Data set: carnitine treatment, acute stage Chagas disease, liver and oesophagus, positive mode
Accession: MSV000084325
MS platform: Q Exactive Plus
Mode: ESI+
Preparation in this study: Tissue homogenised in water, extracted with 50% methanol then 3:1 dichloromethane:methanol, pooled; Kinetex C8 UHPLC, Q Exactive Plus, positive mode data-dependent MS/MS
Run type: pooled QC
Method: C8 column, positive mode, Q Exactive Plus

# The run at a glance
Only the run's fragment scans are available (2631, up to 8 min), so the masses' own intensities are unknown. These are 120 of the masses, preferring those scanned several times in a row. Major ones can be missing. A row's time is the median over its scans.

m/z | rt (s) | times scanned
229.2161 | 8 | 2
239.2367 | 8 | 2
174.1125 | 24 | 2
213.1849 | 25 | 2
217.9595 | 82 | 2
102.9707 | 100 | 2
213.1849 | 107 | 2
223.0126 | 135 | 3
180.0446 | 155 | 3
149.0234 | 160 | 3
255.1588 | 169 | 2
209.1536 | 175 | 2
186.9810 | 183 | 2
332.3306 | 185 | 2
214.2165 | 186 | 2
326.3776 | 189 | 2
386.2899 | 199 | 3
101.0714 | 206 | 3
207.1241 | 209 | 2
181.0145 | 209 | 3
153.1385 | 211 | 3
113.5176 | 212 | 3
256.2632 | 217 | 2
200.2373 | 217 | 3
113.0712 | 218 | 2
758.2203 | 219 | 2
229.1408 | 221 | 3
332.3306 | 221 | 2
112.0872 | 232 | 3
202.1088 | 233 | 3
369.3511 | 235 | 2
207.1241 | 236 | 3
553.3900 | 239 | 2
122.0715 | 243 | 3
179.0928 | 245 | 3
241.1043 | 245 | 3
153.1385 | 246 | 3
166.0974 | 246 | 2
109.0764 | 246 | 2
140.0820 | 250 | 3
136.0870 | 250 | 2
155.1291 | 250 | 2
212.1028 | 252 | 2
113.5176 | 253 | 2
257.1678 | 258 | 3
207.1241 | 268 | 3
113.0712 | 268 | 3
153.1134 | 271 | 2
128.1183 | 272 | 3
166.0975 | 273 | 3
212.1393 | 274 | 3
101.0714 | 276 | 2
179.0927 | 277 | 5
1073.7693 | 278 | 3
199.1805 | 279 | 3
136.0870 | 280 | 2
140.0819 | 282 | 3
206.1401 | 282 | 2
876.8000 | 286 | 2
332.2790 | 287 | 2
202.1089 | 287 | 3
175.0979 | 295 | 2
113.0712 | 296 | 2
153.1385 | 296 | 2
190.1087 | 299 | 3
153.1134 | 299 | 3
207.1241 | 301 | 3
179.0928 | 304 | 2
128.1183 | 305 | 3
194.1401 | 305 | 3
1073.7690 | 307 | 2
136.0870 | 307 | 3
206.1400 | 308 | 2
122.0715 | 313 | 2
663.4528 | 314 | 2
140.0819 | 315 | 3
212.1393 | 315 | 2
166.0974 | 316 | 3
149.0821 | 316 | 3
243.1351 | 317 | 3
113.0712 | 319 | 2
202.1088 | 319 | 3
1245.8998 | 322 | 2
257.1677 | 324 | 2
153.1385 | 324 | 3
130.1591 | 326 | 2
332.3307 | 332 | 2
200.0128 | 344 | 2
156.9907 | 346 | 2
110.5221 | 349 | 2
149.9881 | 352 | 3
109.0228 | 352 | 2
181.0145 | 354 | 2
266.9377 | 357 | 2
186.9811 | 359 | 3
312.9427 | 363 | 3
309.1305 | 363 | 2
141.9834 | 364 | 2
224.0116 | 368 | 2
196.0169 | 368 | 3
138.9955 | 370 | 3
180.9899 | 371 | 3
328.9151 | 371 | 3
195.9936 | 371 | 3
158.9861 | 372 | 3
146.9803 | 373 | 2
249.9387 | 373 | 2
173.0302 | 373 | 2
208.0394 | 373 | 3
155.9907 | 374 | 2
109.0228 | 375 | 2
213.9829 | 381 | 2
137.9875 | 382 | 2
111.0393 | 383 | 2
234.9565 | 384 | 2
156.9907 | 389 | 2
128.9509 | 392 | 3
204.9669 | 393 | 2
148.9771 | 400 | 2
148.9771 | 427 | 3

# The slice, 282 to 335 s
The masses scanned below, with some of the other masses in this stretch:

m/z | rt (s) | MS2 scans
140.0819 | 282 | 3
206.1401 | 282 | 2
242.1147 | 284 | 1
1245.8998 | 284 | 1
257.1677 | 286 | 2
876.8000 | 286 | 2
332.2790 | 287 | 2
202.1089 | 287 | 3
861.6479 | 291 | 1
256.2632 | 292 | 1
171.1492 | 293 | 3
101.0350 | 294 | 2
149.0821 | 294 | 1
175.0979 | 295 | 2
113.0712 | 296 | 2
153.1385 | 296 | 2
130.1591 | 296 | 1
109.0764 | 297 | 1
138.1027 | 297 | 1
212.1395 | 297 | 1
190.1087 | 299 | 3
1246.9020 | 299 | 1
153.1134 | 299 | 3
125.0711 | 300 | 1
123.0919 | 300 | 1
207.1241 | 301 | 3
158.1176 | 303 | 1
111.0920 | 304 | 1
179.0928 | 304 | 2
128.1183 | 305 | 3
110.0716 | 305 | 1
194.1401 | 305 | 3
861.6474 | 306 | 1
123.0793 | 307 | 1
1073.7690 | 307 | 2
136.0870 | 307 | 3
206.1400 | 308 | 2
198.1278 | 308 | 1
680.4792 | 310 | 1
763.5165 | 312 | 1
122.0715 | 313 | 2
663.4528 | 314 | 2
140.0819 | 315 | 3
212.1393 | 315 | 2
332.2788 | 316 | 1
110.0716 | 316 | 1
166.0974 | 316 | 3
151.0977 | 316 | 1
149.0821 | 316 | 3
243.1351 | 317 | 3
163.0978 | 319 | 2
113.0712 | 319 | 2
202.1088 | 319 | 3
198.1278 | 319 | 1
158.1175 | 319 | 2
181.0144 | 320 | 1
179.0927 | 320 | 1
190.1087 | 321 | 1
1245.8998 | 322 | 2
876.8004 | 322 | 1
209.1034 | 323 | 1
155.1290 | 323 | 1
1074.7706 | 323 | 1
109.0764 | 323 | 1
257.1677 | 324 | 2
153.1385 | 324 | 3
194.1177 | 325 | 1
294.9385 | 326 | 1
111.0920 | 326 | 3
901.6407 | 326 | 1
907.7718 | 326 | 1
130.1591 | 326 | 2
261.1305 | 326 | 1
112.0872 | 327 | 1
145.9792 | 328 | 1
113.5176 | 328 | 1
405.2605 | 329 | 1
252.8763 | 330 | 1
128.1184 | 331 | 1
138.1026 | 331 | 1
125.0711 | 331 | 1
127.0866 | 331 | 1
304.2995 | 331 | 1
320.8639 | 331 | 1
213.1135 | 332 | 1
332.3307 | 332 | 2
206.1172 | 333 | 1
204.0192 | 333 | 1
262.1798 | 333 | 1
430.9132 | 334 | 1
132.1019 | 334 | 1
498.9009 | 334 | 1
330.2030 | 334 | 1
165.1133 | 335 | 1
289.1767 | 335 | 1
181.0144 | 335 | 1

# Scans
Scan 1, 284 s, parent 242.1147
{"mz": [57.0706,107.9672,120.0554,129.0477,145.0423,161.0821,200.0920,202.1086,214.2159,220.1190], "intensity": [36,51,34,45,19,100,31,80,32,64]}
Composition C13H17NNaO2+; not identified further. Another ion of the same compound would help confirm this.

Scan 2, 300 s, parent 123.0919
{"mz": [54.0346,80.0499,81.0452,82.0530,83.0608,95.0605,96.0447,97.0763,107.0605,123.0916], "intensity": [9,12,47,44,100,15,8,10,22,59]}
Likely formula C7H10N2 ([M+H]+, ion C7H11N2+). (p = 0.75).
Peak formulas, by exact mass:
123.0916: C7H11N2+ (precursor)
107.0605: C6H7N2+ (loss of CH4)
97.0763: C5H9N2+ (loss of C2H2)
95.0605: C5H7N2+ (loss of C2H4)
83.0608: C4H7N2+ (loss of C3H4)
81.0452: C4H5N2+ (loss of C3H6)
80.0499: C5H6N+ (loss of C2H5N)
54.0346: C3H4N+ (loss of C4H7N)

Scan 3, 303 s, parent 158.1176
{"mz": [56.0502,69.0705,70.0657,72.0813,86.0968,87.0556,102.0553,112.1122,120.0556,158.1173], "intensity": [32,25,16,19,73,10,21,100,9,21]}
Likely formula C8H15NO2 ([M+H]+, ion C8H16NO2+). (p = 0.86).
Peak formulas, by exact mass:
158.1173: C8H16NO2+ (precursor)
112.1122: C7H14N+ (loss of CH2O2)
102.0553: C4H8NO2+ (loss of C4H8)
86.0968: C5H12N+ (loss of C3H4O2)
72.0813: C4H10N+ (loss of C4H6O2)
70.0657: C4H8N+ (loss of C4H8O2)
69.0705: C5H9+ (loss of C3H7NO2)
56.0502: C3H6N+
Ranked candidates for C8H15NO2 [M+H]+:
2-(ethenylamino)-4-methylpentanoic acid, C=CNC(CC(C)C)C(=O)O: 0.13
2-methyl-4-(2-methylpropyl)-1,3-oxazolidin-5-one, CC(C)CC1NC(C)OC1=O: 0.04
something else: 0.83

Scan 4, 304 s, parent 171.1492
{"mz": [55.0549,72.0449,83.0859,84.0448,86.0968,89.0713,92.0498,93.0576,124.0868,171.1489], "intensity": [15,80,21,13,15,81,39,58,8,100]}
Likely formula C9H18N2O ([M+H]+, ion C9H19N2O+). (p = 0.90).
Peak formulas, by exact mass:
171.1489: C9H19N2O+ (precursor)
93.0576: C6H7N+•
92.0498: C6H6N+
89.0713: C3H9N2O+ (loss of C6H10)
86.0968: C5H12N+ (loss of C4H7NO)
84.0448: C4H6NO+ (loss of C5H13N)
83.0859: C6H11+ (loss of C3H8N2O)
72.0449: C3H6NO+ (loss of C6H13N)
55.0549: C4H7+
Ranked candidates for C9H18N2O [M+H]+:
3-Cyclohexyl-1,1-dimethylurea, CN(C)C(=O)NC1CCCCC1: 0.36
something else: 0.64

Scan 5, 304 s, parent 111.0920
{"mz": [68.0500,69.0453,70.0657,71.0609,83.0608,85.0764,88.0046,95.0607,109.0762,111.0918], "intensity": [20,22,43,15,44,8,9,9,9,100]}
Composition C6H11N2+; not identified further. (p = 0.95).
Peak formulas, by exact mass:
111.0918: C6H11N2+ (precursor)
95.0607: C5H7N2+ (loss of CH4)
85.0764: C4H9N2+ (loss of C2H2)
83.0608: C4H7N2+ (loss of C2H4)
71.0609: C3H7N2+ (loss of C3H4)
70.0657: C4H8N+ (loss of C2H3N)
69.0453: C3H5N2+ (loss of C3H6)
68.0500: C4H6N+ (loss of C2H5N)

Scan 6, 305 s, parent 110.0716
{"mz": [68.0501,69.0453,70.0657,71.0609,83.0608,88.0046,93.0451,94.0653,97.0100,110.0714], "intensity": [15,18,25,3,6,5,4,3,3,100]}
Composition C5H8N3+; not identified further. (p = 1.00).
Peak formulas, by exact mass:
93.0451: C5H5N2+ (loss of NH3)
83.0608: C4H7N2+ (loss of HCN)
71.0609: C3H7N2+ (loss of C2HN)
70.0657: C4H8N+ (loss of CN2)
69.0453: C3H5N2+ (loss of C2H3N)
68.0501: C4H6N+ (loss of CH2N2)

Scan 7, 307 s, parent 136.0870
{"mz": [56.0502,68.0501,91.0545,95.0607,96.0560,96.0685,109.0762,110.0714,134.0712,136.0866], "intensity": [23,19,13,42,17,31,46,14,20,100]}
Composition C7H10N3+; not identified further. (p = 1.00).
Peak formulas, by exact mass:
136.0866: C7H10N3+ (precursor)
110.0714: C5H8N3+ (loss of C2H2)
109.0762: C6H9N2+ (loss of HCN)
96.0560: C4H6N3+ (loss of C3H4)
95.0607: C5H7N2+ (loss of C2H3N)
68.0501: C4H6N+ (loss of C3H4N2)
56.0502: C3H6N+ (loss of C4H4N2)

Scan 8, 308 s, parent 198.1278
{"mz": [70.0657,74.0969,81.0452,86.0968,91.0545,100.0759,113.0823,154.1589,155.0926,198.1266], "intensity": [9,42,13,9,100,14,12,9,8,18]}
Composition C14H16N+; not identified further. (p = 1.00).
Peak formulas, by exact mass:
198.1266: C14H16N+ (precursor)
91.0545: C7H7+
70.0657: C4H8N+

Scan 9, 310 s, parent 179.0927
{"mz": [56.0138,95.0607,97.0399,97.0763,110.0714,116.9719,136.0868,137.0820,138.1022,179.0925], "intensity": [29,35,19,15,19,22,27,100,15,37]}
Composition C8H11N4O+; not identified further. (p = 0.98).
Peak formulas, by exact mass:
179.0925: C8H11N4O+ (precursor)
137.0820: C6H9N4+ (loss of C2H2O)
136.0868: C7H10N3+ (loss of HNCO)
110.0714: C5H8N3+ (loss of C3H3NO)
97.0763: C5H9N2+ (loss of C3H2N2O)
97.0399: C4H5N2O+ (loss of C4H6N2)
95.0607: C5H7N2+ (loss of C3H4N2O)
56.0138: C2H2NO+

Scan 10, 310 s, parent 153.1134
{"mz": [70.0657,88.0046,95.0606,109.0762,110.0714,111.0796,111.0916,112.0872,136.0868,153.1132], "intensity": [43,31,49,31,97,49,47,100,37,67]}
Composition C7H13N4+; not identified further. (p = 0.98).
Peak formulas, by exact mass:
153.1132: C7H13N4+ (precursor)
136.0868: C7H10N3+ (loss of NH3)
112.0872: C5H10N3+ (loss of C2H3N)
111.0916: C6H11N2+ (loss of CH2N2)
110.0714: C5H8N3+ (loss of C2H5N)
109.0762: C6H9N2+ (loss of CH4N2)
95.0606: C5H7N2+ (loss of C2H6N2)
70.0657: C4H8N+ (loss of C3H5N3)

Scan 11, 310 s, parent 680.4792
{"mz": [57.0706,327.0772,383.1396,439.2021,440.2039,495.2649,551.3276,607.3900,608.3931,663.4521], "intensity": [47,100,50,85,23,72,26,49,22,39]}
[M+NH4]+ of C42H63O4P, probably Tris(2,4-di-tert-butylphenyl)phosphate, CC(C)(C)c1ccc(OP(=O)(Oc2ccc(C(C)(C)C)cc2C(C)(C)C)Oc2ccc(C(C)(C)C)cc2C(C)(C)C)c(C(C)(C)C)c1. (p = 0.72).
Peak formulas, by exact mass:
663.4521: C42H64O4P+ (loss of NH3)
607.3900: C38H56O4P+ (loss of C4H11N)
551.3276: C34H48O4P+
495.2649: C30H40O4P+
439.2021: C26H32O4P+
383.1396: C22H24O4P+
327.0772: C18H16O4P+
57.0706: C4H9+ (*C(C)(C)C)
Ranked candidates for C42H63O4P [M+NH4]+:
Tris(2,4-di-tert-butylphenyl)phosphate, CC(C)(C)c1ccc(OP(=O)(Oc2ccc(C(C)(C)C)cc2C(C)(C)C)Oc2ccc(C(C)(C)C)cc2C(C)(C)C)c(C(C)(C)C)c1: 0.72
something else: 0.28

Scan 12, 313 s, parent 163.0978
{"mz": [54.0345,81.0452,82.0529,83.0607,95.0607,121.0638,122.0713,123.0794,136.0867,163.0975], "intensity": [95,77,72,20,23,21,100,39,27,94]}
Composition C8H11N4+; not identified further. (p = 1.00).
Peak formulas, by exact mass:
163.0975: C8H11N4+ (precursor)
136.0867: C7H10N3+ (loss of HCN)
123.0794: C6H9N3+•
122.0713: C6H8N3+ (loss of C2H3N)
121.0638: C6H7N3+•
95.0607: C5H7N2+ (loss of C3H4N2)
83.0607: C4H7N2+ (loss of C4H4N2)
81.0452: C4H5N2+ (loss of C4H6N2)
54.0345: C3H4N+

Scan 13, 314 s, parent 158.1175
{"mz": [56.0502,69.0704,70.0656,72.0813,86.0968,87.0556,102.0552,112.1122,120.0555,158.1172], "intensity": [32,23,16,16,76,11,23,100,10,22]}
Likely formula C8H15NO2 ([M+H]+, ion C8H16NO2+). (p = 0.85).
Peak formulas, by exact mass:
158.1172: C8H16NO2+ (precursor)
112.1122: C7H14N+ (loss of CH2O2)
102.0552: C4H8NO2+ (loss of C4H8)
86.0968: C5H12N+ (loss of C3H4O2)
72.0813: C4H10N+ (loss of C4H6O2)
70.0656: C4H8N+ (loss of C4H8O2)
69.0704: C5H9+ (loss of C3H7NO2)
56.0502: C3H6N+
Ranked candidates for C8H15NO2 [M+H]+:
2-(ethenylamino)-4-methylpentanoic acid, C=CNC(CC(C)C)C(=O)O: 0.13
2-methyl-4-(2-methylpropyl)-1,3-oxazolidin-5-one, CC(C)CC1NC(C)OC1=O: 0.04
something else: 0.83

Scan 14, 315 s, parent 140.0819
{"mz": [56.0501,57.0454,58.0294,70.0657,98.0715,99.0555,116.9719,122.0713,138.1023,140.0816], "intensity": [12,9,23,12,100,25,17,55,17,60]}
Composition C6H10N3O+; not identified further. (p = 0.99).
Peak formulas, by exact mass:
140.0816: C6H10N3O+ (precursor)
122.0713: C6H8N3+ (loss of H2O)
99.0555: C4H7N2O+ (loss of C2H3N)
98.0715: C4H8N3+ (loss of C2H2O)
70.0657: C4H8N+ (loss of C2H2N2O)
58.0294: C2H4NO+ (loss of C4H6N2)
57.0454: C2H5N2+ (loss of C4H5NO)
56.0501: C3H6N+ (loss of C3H4N2O)

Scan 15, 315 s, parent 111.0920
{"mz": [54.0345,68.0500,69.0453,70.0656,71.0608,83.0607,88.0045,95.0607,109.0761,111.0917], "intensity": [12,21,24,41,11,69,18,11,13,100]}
Composition C6H11N2+; not identified further. (p = 0.95).
Peak formulas, by exact mass:
111.0917: C6H11N2+ (precursor)
95.0607: C5H7N2+ (loss of CH4)
83.0607: C4H7N2+ (loss of C2H4)
71.0608: C3H7N2+ (loss of C3H4)
70.0656: C4H8N+ (loss of C2H3N)
69.0453: C3H5N2+ (loss of C3H6)
68.0500: C4H6N+ (loss of C2H5N)
54.0345: C3H4N+ (loss of C3H7N)

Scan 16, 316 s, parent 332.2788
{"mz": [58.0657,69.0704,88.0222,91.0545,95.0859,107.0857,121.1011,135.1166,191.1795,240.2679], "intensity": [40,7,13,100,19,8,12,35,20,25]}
Best ion formula, uncertain: C18H38NO4+. This spectrum alone may not be enough to confirm it. (p = 0.54).
Peak formulas, by exact mass:
240.2679: C16H34N+ (loss of C2H4O4)
135.1166: C10H15+
121.1011: C9H13+
107.0857: C8H11+
95.0859: C7H11+
91.0545: C7H7+
69.0704: C5H9+

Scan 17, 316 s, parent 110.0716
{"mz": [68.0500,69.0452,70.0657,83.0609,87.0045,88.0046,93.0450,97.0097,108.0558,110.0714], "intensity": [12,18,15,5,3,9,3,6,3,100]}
Composition C5H8N3+; not identified further. (p = 1.00).
Peak formulas, by exact mass:
93.0450: C5H5N2+ (loss of NH3)
83.0609: C4H7N2+ (loss of HCN)
70.0657: C4H8N+ (loss of CN2)
69.0452: C3H5N2+ (loss of C2H3N)
68.0500: C4H6N+ (loss of CH2N2)

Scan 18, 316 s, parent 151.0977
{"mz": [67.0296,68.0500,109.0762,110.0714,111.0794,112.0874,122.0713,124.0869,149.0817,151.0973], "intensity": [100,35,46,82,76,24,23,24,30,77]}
Composition C7H11N4+; not identified further. (p = 0.91).
Peak formulas, by exact mass:
151.0973: C7H11N4+ (precursor)
124.0869: C6H10N3+ (loss of HCN)
122.0713: C6H8N3+ (loss of CH3N)
112.0874: C5H10N3+ (loss of C2HN)
110.0714: C5H8N3+ (loss of C2H3N)
109.0762: C6H9N2+ (loss of CH2N2)
68.0500: C4H6N+ (loss of C3H5N3)
67.0296: C3H3N2+ (loss of C4H8N2)

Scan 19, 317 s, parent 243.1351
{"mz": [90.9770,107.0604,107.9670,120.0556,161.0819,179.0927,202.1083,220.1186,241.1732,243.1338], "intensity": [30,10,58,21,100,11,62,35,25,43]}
Composition C12H15N6+; not identified further. Another ion of the same compound would help confirm this. (p = 0.96).
Peak formulas, by exact mass:
243.1338: C12H15N6+ (precursor)
202.1083: C10H12N5+ (loss of C2H3N)
161.0819: C8H9N4+ (loss of C4H6N2)
120.0556: C6H6N3+
107.0604: C6H7N2+

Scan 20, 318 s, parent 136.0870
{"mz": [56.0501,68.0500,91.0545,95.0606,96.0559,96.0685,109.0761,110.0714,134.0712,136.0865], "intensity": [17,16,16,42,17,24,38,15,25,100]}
Composition C7H10N3+; not identified further. (p = 0.97).
Peak formulas, by exact mass:
136.0865: C7H10N3+ (precursor)
110.0714: C5H8N3+ (loss of C2H2)
109.0761: C6H9N2+ (loss of HCN)
96.0559: C4H6N3+ (loss of C3H4)
95.0606: C5H7N2+ (loss of C2H3N)
68.0500: C4H6N+ (loss of C3H4N2)
56.0501: C3H6N+ (loss of C4H4N2)

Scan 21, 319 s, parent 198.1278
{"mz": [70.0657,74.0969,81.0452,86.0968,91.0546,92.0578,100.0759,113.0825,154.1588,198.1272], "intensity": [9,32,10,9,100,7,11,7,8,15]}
Composition C14H16N+; not identified further. (p = 1.00).
Peak formulas, by exact mass:
198.1272: C14H16N+ (precursor)
91.0546: C7H7+
70.0657: C4H8N+

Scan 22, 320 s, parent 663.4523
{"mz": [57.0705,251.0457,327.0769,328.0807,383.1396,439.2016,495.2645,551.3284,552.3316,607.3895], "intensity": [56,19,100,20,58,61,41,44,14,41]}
Comes out with scan 11, and the two masses fit one molecule, C42H63O4P, as [M+NH4]+ there and [M+H]+ here. Tentative: Tris(2,4-di-tert-butylphenyl)phosphate (C42H63O4P, [M+H]+), CC(C)(C)c1ccc(OP(=O)(Oc2ccc(C(C)(C)C)cc2C(C)(C)C)Oc2ccc(C(C)(C)C)cc2C(C)(C)C)c(C(C)(C)C)c1, or a close isomer.
Peak formulas, by exact mass:
607.3895: C38H56O4P+ (loss of C4H8)
551.3284: C34H48O4P+
495.2645: C30H40O4P+
439.2016: C26H32O4P+
383.1396: C22H24O4P+
327.0769: C18H16O4P+

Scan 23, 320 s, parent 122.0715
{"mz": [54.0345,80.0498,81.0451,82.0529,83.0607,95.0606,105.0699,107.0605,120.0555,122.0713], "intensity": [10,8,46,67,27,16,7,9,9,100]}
Composition C6H8N3+; not identified further. (p = 0.99).
Peak formulas, by exact mass:
122.0713: C6H8N3+ (precursor)
95.0606: C5H7N2+ (loss of HCN)
83.0607: C4H7N2+ (loss of C2HN)
81.0451: C4H5N2+ (loss of C2H3N)
80.0498: C5H6N+ (loss of CH2N2)
54.0345: C3H4N+ (loss of C3H4N2)

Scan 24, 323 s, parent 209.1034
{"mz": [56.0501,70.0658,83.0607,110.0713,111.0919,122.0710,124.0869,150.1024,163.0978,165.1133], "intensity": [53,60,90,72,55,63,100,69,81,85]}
Best ion formula, uncertain: C9H13N4O2+. This spectrum alone may not be enough to confirm it. (p = 0.73).
Peak formulas, by exact mass:
165.1133: C8H13N4+ (loss of CO2)
163.0978: C8H11N4+ (loss of CH2O2)
150.1024: C8H12N3+ (loss of CHNO2)
124.0869: C6H10N3+ (loss of C3H3NO2)
122.0710: C6H8N3+ (loss of C3H5NO2)
111.0919: C6H11N2+ (loss of C3H2N2O2)
110.0713: C5H8N3+ (loss of C4H5NO2)
83.0607: C4H7N2+
70.0658: C4H8N+
56.0501: C3H6N+

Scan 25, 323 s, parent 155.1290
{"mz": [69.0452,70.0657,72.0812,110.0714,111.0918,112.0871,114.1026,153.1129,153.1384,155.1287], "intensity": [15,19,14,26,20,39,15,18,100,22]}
Composition C7H15N4+; not identified further. (p = 0.99).
Peak formulas, by exact mass:
155.1287: C7H15N4+ (precursor)
114.1026: C5H12N3+ (loss of C2H3N)
112.0871: C5H10N3+ (loss of C2H5N)
111.0918: C6H11N2+ (loss of CH4N2)
110.0714: C5H8N3+ (loss of C2H7N)
72.0812: C4H10N+ (loss of C3H5N3)
70.0657: C4H8N+ (loss of C3H7N3)
69.0452: C3H5N2+ (loss of C4H10N2)

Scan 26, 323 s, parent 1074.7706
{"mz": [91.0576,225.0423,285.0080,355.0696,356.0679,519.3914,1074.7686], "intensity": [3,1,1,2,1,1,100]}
Reads as siloxane background ion. A better scan would help confirm this. (p = 0.93)

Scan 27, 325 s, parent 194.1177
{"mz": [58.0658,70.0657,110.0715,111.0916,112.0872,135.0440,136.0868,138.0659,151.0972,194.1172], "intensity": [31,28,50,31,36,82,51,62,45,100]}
Composition C11H16NO2+; not identified further. A better scan would help confirm this.

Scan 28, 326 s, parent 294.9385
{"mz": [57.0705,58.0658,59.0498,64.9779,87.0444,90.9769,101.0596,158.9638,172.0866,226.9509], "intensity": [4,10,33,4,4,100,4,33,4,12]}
Reads as salt cluster ion. (p = 0.91)

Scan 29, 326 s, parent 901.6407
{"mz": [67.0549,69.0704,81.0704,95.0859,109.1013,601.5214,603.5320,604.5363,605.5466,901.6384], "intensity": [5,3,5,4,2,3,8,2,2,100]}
Fragments with one fitting formula: 109.1013 C8H13+, 95.0859 C7H11+, 81.0704 C6H9+, 69.0704 C5H9+, 67.0549 C5H7+. Formula: undetermined. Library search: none.

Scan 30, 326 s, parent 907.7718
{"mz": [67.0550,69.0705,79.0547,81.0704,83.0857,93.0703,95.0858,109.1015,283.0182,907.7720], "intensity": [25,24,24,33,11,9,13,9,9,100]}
Best ion formula, uncertain: C57H104NaO6+. This spectrum alone may not be enough to confirm it. (p = 0.64).
Peak formulas, by exact mass:
907.7720: C57H104NaO6+ (precursor)
109.1015: C8H13+
95.0858: C7H11+
93.0703: C7H9+
83.0857: C6H11+
81.0704: C6H9+
79.0547: C6H7+
69.0705: C5H9+
67.0550: C5H7+

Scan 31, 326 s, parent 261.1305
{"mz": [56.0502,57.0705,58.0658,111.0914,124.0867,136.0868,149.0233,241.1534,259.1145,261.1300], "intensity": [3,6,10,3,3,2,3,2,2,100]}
Fragments with one fitting formula: 136.0868 C7H10N3+, 124.0867 C6H10N3+, 111.0914 C6H11N2+, 58.0658 C3H8N+, 57.0705 C4H9+, 56.0502 C3H6N+. Candidate ion formulas, none certain: C8H17N6O4+, score 0.13. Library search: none.

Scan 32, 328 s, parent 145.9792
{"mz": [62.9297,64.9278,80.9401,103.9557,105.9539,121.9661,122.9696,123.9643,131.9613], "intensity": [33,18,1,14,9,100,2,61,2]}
Reads as inorganic or metal-containing ion. (p = 0.80)

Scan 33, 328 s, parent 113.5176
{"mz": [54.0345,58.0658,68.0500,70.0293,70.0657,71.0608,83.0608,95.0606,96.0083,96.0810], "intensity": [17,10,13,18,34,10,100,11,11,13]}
Formula: undetermined. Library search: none.

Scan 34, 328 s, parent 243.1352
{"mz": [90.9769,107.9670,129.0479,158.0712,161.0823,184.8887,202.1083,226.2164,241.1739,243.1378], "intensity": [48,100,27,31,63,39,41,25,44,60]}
Fragments with one fitting formula: 161.0823 C8H9N4+, 158.0712 C9H8N3+. Formula: undetermined. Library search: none.

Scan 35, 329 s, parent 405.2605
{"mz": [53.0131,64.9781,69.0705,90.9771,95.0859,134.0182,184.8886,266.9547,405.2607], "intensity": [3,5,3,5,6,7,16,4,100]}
Fragments with one fitting formula: 95.0859 C7H11+, 69.0705 C5H9+, 53.0131 C2HN2+. Formula: undetermined. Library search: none.

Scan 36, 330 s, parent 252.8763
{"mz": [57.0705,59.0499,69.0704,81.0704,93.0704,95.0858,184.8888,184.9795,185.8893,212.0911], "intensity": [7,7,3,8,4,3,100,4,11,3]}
Formula: undetermined. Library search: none.

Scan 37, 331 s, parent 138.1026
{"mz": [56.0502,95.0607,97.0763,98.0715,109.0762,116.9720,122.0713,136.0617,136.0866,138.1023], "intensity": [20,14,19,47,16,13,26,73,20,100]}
Composition C7H12N3+; not identified further. (p = 0.99).
Peak formulas, by exact mass:
138.1023: C7H12N3+ (precursor)
122.0713: C6H8N3+ (loss of CH4)
109.0762: C6H9N2+ (loss of CH3N)
98.0715: C4H8N3+ (loss of C3H4)
97.0763: C5H9N2+ (loss of C2H3N)
95.0607: C5H7N2+ (loss of C2H5N)
56.0502: C3H6N+ (loss of C4H6N2)

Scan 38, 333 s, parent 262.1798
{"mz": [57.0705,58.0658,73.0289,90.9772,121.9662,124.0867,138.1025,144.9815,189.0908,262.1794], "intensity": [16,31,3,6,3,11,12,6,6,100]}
Fragments with one fitting formula: 73.0289 C3H5O2+, 58.0658 C3H8N+, 57.0705 C4H9+. Formula: undetermined. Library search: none.

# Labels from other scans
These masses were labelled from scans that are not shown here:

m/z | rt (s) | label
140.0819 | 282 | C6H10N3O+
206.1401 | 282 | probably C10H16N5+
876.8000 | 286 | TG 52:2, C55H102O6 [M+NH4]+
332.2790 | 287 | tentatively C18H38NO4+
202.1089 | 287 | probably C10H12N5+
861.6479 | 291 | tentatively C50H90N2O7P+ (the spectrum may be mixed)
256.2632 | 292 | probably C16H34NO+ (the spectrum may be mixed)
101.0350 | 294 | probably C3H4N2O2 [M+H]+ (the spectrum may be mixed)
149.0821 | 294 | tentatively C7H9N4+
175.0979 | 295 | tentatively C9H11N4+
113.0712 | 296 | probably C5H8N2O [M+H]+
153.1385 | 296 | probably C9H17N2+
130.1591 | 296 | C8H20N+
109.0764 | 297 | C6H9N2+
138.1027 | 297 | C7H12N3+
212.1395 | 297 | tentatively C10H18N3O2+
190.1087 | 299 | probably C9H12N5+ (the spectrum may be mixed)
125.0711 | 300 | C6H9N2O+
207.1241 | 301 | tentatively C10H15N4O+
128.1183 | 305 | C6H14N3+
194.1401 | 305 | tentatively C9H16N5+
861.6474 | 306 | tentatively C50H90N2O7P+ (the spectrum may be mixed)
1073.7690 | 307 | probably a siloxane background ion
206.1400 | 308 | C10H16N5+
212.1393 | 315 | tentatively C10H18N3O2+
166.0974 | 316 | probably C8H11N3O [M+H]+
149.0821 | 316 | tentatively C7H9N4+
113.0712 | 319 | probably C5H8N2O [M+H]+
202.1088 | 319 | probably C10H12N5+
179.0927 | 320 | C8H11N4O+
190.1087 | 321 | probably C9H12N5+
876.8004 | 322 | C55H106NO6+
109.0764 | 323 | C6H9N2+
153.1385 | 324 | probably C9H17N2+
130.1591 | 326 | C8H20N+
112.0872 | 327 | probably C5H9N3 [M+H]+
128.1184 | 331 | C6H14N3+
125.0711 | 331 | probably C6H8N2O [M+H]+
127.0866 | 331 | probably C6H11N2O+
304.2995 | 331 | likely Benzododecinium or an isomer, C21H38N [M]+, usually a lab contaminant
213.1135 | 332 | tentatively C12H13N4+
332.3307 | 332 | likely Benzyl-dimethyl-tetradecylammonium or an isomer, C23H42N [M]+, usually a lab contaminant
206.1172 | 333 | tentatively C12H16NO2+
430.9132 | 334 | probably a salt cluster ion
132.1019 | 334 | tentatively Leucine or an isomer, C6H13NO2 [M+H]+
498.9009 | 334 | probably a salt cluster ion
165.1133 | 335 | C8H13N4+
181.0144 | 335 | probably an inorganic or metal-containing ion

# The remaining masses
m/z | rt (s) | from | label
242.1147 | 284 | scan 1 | probably C13H17NNaO2+
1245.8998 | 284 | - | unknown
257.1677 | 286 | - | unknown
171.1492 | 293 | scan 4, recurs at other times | probably C9H18N2O [M+H]+ (perhaps background, or a peak's tail)
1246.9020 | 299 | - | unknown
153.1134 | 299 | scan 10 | C7H13N4+
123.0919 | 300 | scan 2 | probably C7H10N2 [M+H]+
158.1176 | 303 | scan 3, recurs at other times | probably C8H15NO2 [M+H]+ (perhaps background, or a peak's tail)
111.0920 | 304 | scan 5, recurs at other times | C6H11N2+ (perhaps background, or a peak's tail)
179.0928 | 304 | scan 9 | C8H11N4O+
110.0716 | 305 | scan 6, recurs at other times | C5H8N3+ (perhaps background, or a peak's tail)
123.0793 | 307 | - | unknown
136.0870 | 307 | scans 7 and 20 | C7H10N3+
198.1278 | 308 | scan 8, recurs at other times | C14H16N+ (perhaps background, or a peak's tail)
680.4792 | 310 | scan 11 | likely Tris(2,4-di-tert-butylphenyl)phosphate, C42H63O4P [M+NH4]+, usually a lab contaminant
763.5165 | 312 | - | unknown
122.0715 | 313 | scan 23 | C6H8N3+
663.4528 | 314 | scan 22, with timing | probably [M+H]+ of the molecule that gives 680.4792 (likely Tris(2,4-di-tert-butylphenyl)phosphate), usually a lab contaminant
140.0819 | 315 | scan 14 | C6H10N3O+
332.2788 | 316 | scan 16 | tentatively C18H38NO4+
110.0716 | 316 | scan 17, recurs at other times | C5H8N3+ (perhaps background, or a peak's tail)
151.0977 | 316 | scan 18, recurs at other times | C7H11N4+ (perhaps background, or a peak's tail)
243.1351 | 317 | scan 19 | probably C12H15N6+
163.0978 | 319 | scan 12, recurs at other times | C8H11N4+ (perhaps background, or a peak's tail)
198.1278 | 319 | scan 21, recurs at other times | C14H16N+ (perhaps background, or a peak's tail)
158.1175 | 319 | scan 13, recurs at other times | probably C8H15NO2 [M+H]+ (perhaps background, or a peak's tail)
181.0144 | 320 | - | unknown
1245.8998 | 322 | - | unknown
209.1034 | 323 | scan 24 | tentatively C9H13N4O2+
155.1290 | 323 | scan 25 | C7H15N4+
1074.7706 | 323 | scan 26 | probably a siloxane background ion
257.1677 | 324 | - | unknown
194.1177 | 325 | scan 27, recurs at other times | probably C11H16NO2+ (perhaps background, or a peak's tail)
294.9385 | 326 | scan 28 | probably a salt cluster ion
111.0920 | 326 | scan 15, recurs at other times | C6H11N2+ (perhaps background, or a peak's tail)
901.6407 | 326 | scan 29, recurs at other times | unknown (perhaps background, or a peak's tail)
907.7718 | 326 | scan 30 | tentatively C57H104NaO6+
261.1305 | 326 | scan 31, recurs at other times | unknown (perhaps background, or a peak's tail)
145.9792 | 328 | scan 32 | probably an inorganic or metal-containing ion
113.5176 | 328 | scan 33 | unknown
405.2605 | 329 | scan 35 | unknown
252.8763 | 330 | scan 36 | unknown
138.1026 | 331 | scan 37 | C7H12N3+
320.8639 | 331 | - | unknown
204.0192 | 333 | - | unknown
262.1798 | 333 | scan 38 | unknown
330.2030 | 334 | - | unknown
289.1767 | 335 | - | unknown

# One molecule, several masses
- At 310 s, 2 masses probably come from one molecule, likely Tris(2,4-di-tert-butylphenyl)phosphate (C42H63O4P), usually a lab contaminant: 680.4792 [M+NH4]+ and 663.4528 [M+H]+.